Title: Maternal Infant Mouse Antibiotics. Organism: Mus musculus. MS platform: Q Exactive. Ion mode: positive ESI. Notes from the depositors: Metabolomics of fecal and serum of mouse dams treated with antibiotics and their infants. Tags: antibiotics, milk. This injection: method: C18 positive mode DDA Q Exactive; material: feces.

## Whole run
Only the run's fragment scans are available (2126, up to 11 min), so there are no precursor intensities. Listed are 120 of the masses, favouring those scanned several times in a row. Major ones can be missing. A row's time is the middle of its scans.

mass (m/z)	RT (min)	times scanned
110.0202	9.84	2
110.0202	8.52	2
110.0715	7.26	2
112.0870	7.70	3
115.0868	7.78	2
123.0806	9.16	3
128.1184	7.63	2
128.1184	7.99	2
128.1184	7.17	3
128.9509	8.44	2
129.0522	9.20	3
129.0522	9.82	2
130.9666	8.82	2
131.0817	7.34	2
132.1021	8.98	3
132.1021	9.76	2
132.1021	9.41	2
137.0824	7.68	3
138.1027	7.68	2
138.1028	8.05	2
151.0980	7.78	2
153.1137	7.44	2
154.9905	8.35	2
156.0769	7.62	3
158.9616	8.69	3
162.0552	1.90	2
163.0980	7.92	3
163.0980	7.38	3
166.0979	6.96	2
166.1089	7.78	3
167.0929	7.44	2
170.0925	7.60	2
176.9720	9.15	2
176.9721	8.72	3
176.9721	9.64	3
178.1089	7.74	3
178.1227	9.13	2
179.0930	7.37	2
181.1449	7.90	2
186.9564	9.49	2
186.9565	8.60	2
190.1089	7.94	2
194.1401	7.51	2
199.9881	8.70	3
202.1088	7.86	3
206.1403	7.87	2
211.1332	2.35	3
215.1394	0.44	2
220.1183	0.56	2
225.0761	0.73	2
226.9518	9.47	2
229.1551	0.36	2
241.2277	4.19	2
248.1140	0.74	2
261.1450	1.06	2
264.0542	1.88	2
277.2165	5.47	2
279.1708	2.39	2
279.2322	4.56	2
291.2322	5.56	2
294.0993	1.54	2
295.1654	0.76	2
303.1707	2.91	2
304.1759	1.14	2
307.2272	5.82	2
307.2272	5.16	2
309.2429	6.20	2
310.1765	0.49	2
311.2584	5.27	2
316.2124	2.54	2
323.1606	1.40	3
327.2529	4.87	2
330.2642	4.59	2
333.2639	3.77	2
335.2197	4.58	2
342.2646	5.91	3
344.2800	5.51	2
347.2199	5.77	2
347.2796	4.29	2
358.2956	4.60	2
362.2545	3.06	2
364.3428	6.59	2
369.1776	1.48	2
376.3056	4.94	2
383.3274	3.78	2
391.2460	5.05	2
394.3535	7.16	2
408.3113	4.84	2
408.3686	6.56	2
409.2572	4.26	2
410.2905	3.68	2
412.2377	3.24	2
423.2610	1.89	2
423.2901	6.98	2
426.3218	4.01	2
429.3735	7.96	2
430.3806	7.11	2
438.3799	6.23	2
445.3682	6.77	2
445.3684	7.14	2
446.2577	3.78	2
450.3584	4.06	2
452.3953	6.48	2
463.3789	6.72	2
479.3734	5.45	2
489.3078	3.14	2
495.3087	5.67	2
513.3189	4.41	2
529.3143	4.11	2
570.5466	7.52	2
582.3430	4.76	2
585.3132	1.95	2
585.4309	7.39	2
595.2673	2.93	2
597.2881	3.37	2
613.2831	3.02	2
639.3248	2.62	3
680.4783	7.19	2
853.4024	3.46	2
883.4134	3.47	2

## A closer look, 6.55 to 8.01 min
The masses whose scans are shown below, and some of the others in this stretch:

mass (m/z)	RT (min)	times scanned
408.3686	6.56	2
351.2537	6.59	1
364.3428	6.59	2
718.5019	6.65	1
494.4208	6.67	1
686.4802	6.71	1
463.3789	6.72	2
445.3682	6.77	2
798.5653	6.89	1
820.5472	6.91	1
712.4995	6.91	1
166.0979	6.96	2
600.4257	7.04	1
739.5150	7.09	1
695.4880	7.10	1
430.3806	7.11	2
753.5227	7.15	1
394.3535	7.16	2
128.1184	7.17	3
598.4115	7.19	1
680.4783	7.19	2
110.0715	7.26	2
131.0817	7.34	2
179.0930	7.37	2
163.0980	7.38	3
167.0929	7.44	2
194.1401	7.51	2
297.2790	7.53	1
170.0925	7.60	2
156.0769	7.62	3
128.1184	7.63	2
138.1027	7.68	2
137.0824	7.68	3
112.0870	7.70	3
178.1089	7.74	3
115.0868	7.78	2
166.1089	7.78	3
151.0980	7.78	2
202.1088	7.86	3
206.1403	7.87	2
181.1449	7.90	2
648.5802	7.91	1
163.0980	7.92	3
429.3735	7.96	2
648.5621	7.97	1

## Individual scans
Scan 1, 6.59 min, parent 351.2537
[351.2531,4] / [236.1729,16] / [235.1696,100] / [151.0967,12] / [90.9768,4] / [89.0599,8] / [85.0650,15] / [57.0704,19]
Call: Ion C21H35O4+, likely [M+H]+ of C21H34O4; structure open. (p = 0.96).
Assigned peaks: m/z 57.0704 C4H9+; m/z 85.0650 C5H9O+; m/z 151.0967 C6H15O4+; m/z 235.1696 C15H23O2+; m/z 351.2531 precursor

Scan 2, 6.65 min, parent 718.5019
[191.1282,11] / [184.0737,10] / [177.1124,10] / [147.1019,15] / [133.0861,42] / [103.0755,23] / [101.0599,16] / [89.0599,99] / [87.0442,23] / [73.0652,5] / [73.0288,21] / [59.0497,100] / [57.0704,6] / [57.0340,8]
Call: Ranked ion formulas (unconfirmed): C38H73NO9P+, score 0.68. Top candidate: [M+H]+ of C38H72NO9P. If C38H73NO9P+: assigned product ions: 191.1282 C9H19O4+, 184.0737 C5H15NO4P+, 147.1019 C7H15O3+, 103.0755 C5H11O2+, 101.0599 C5H9O2+, 87.0442 C4H7O2+, 73.0652 C4H9O+, 73.0288 C3H5O2+, 59.0497 C3H7O+, 57.0704 C4H9+, 57.0340 C3H5O+. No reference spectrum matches.

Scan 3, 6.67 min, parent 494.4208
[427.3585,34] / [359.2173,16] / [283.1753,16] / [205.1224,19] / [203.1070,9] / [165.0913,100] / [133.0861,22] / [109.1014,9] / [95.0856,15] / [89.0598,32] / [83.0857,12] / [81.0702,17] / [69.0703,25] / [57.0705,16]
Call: Ion C30H56NO4+, likely [M+NH4]+ of C30H52O4; structure open. (p = 0.89). Likely class: Prenol lipids.
Assigned peaks: m/z 57.0705 C4H9+; m/z 69.0703 C5H9+; m/z 81.0702 C6H9+; m/z 83.0857 C6H11+; m/z 95.0856 C7H11+; m/z 109.1014 C8H13+; m/z 165.0913 C10H13O2+; m/z 203.1070 C13H15O2+; m/z 205.1224 C13H17O2+; m/z 427.3585 C29H47O2+

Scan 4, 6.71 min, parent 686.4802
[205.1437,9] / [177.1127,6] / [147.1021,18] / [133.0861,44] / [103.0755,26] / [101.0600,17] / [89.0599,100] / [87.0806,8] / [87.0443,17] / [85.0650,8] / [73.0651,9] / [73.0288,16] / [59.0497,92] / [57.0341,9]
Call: Low-mass fragments fit 147.1021 C7H15O3+, 133.0861 C6H13O3+, 103.0755 C5H11O2+, 101.0600 C5H9O2+, 89.0599 C4H9O2+, 87.0806 C5H11O+, 87.0443 C4H7O2+, 85.0650 C5H9O+, 73.0651 C4H9O+, 73.0288 C3H5O2+. No confident formula. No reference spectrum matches.

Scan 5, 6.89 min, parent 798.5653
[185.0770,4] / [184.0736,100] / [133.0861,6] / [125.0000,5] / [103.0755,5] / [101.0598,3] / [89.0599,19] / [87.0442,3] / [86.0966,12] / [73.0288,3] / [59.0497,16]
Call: Lipid PC 36:4;O (C44H80NO9P, [M+H]+); chains and positions are not fixed. (p = 0.92).
Assigned peaks: m/z 59.0497 C3H7O+; m/z 86.0966 C5H12N+; m/z 103.0755 C5H11O2+; m/z 125.0000 C2H6O4P+; m/z 184.0736 C5H15NO4P+

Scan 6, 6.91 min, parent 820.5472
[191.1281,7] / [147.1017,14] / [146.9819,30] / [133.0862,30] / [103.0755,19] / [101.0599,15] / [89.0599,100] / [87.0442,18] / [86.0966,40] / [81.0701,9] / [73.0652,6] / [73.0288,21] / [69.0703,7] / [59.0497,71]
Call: Comes out with scan 5, and together they fit one molecule, C44H80NO9P, as [M+H]+ there and [M+Na]+ here. Probably PC 36:4;O, C44H80NO9P, as [M+Na]+. Another ion of the same compound would help confirm this. (p = 0.87).
Assigned peaks: m/z 59.0497 C3H7O+; m/z 69.0703 C5H9+; m/z 73.0288 C3H5O2+; m/z 73.0652 C4H9O+; m/z 81.0701 C6H9+; m/z 86.0966 C5H12N+; m/z 87.0442 C4H7O2+; m/z 101.0599 C5H9O2+; m/z 103.0755 C5H11O2+; m/z 146.9819 C2H5NaO4P+; m/z 147.1017 C7H15O3+; m/z 191.1281 C9H19O4+

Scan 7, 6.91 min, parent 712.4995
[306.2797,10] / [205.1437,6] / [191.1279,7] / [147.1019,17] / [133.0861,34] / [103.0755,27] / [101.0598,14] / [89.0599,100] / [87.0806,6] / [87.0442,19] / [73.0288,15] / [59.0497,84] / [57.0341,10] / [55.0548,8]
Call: Ranked ion formulas (unconfirmed): C39H70NO10+, score 0.71. If C39H70NO10+: peaks explained: 306.2797 C20H36NO+, 205.1437 C10H21O4+, 191.1279 C9H19O4+, 147.1019 C7H15O3+, 103.0755 C5H11O2+, 101.0598 C5H9O2+, 87.0806 C5H11O+, 87.0442 C4H7O2+, 73.0288 C3H5O2+, 59.0497 C3H7O+, 57.0341 C3H5O+, 55.0548 C4H7+. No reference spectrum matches.

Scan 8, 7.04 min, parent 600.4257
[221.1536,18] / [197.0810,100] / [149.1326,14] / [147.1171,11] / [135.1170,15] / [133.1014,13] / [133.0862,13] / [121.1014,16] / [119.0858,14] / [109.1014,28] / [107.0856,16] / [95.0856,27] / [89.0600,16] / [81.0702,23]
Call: Low-mass fragments fit 149.1326 C11H17+, 147.1171 C11H15+, 135.1170 C10H15+, 133.1014 C10H13+, 133.0862 C6H13O3+, 119.0858 C9H11+, 109.1014 C8H13+, 107.0856 C8H11+, 95.0856 C7H11+, 89.0600 C4H9O2+, 81.0702 C6H9+. No confident formula. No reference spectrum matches. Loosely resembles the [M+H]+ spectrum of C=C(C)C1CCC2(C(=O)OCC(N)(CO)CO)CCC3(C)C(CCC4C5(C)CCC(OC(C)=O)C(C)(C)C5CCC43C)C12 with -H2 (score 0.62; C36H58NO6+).

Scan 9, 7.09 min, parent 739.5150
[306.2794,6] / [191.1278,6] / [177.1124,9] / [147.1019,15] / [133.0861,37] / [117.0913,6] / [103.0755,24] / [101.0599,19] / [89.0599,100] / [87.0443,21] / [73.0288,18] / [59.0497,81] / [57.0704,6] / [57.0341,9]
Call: Low-mass fragments fit 147.1019 C7H15O3+, 133.0861 C6H13O3+, 117.0913 C6H13O2+, 103.0755 C5H11O2+, 101.0599 C5H9O2+, 89.0599 C4H9O2+, 87.0443 C4H7O2+, 73.0288 C3H5O2+, 59.0497 C3H7O+, 57.0704 C4H9+. No confident formula. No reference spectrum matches.

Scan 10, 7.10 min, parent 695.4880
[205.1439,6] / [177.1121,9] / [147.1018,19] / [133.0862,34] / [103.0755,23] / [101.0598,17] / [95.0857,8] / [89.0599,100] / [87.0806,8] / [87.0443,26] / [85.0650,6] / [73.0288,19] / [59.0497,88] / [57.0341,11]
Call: Low-mass fragments fit 147.1018 C7H15O3+, 133.0862 C6H13O3+, 103.0755 C5H11O2+, 101.0598 C5H9O2+, 95.0857 C7H11+, 89.0599 C4H9O2+, 87.0806 C5H11O+, 87.0443 C4H7O2+, 85.0650 C5H9O+, 73.0288 C3H5O2+, 59.0497 C3H7O+. No confident formula. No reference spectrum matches.

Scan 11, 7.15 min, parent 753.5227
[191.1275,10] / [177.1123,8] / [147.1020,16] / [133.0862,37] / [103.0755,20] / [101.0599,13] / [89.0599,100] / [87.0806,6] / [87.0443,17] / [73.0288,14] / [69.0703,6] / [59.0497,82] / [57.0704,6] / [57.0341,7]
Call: Low-mass fragments fit 147.1020 C7H15O3+, 133.0862 C6H13O3+, 103.0755 C5H11O2+, 101.0599 C5H9O2+, 89.0599 C4H9O2+, 87.0806 C5H11O+, 87.0443 C4H7O2+, 73.0288 C3H5O2+, 69.0703 C5H9+, 59.0497 C3H7O+, 57.0704 C4H9+. No confident formula. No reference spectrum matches.

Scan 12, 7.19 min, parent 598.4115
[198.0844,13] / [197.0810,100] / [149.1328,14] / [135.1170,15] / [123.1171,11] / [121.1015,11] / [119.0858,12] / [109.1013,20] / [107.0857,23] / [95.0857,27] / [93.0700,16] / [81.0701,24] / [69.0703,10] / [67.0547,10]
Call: Ion C36H56NO6+, likely [M+NH4]+ of C36H52O6; structure open. (p = 0.85).
Assigned peaks: m/z 67.0547 C5H7+; m/z 69.0703 C5H9+; m/z 81.0701 C6H9+; m/z 93.0700 C7H9+; m/z 95.0857 C7H11+; m/z 107.0857 C8H11+; m/z 109.1013 C8H13+; m/z 119.0858 C9H11+; m/z 123.1171 C9H15+; m/z 135.1170 C10H15+; m/z 149.1328 C11H17+; m/z 197.0810 C10H13O4+

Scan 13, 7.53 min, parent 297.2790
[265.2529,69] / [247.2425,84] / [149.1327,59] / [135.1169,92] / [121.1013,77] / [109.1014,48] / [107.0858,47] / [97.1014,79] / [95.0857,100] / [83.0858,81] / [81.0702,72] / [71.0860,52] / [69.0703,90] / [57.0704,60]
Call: Tentatively the lipid FA 18:1 methyl ester (C19H36O2, [M+H]+). (p = 0.64).
Assigned peaks: m/z 57.0704 C4H9+; m/z 69.0703 C5H9+; m/z 71.0860 C5H11+; m/z 81.0702 C6H9+; m/z 83.0858 C6H11+; m/z 95.0857 C7H11+; m/z 97.1014 C7H13+; m/z 107.0858 C8H11+; m/z 109.1014 C8H13+; m/z 135.1169 C10H15+; m/z 149.1327 C11H17+; m/z 247.2425 C18H31+; m/z 265.2529 C18H33O+

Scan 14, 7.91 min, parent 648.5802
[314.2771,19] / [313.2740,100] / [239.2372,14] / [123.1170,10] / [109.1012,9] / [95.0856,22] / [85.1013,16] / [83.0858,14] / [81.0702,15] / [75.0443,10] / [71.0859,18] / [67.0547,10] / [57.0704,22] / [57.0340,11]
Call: Low-mass fragments fit 123.1170 C9H15+, 109.1012 C8H13+, 95.0856 C7H11+, 85.1013 C6H13+, 83.0858 C6H11+, 81.0702 C6H9+, 75.0443 C3H7O2+, 71.0859 C5H11+, 67.0547 C5H7+, 57.0704 C4H9+, 57.0340 C3H5O+. No confident formula. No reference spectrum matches.

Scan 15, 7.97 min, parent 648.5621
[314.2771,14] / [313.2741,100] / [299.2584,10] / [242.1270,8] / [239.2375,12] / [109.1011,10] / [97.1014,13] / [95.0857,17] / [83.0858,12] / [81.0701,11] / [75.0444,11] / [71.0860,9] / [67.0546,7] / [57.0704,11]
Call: Low-mass fragments fit 109.1011 C8H13+, 97.1014 C7H13+, 95.0857 C7H11+, 83.0858 C6H11+, 81.0701 C6H9+, 75.0444 C3H7O2+, 71.0860 C5H11+, 67.0546 C5H7+, 57.0704 C4H9+. No confident formula. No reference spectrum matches.

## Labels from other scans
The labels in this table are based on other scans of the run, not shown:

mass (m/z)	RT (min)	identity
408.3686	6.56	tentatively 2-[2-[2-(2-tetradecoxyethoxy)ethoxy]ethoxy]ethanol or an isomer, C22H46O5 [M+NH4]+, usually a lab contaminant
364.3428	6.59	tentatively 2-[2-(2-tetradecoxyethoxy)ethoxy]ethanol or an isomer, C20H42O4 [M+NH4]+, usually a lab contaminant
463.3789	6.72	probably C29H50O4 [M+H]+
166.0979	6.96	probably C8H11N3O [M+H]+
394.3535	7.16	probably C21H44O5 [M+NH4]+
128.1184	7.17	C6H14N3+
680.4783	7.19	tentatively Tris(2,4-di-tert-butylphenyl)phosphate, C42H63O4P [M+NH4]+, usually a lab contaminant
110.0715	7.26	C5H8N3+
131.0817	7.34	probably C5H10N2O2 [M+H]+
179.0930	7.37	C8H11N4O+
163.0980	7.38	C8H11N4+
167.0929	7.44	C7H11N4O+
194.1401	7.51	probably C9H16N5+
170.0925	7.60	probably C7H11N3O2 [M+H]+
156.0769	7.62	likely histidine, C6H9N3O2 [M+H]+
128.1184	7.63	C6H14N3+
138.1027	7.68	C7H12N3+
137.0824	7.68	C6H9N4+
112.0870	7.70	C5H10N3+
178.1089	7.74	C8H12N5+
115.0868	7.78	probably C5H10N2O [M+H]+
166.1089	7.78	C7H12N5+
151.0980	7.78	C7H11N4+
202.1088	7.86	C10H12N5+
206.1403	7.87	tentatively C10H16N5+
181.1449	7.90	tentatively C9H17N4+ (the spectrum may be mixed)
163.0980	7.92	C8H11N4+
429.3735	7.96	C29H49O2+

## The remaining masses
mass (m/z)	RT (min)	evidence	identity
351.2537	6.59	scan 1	probably C21H34O4 [M+H]+
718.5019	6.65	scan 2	unassigned
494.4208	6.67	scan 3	probably C30H52O4 [M+NH4]+
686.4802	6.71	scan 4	unassigned
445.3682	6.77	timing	probably [M+H-H2O]+ of the molecule that gives 463.3789 (C29H50O4)
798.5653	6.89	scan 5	PC 36:4;O, C44H80NO9P [M+H]+
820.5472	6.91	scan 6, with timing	probably [M+Na]+ of the molecule that gives 798.5653 (PC 36:4;O)
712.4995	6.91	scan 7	unassigned
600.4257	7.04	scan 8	unassigned
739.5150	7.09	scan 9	unassigned
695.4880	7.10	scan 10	unassigned
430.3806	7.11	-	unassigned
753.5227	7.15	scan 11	unassigned
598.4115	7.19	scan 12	probably C36H52O6 [M+NH4]+
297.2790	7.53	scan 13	tentatively FA 18:1 methyl ester, C19H36O2 [M+H]+
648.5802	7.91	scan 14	unassigned
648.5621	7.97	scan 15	unassigned

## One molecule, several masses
- At 6.72 min, 2 masses probably come from one molecule, C29H50O4: 463.3789 [M+H]+ and 445.3682 [M+H-H2O]+.
- At 6.89 min, 2 masses probably come from one molecule, PC 36:4;O (C44H80NO9P): 798.5653 [M+H]+ and 820.5472 [M+Na]+.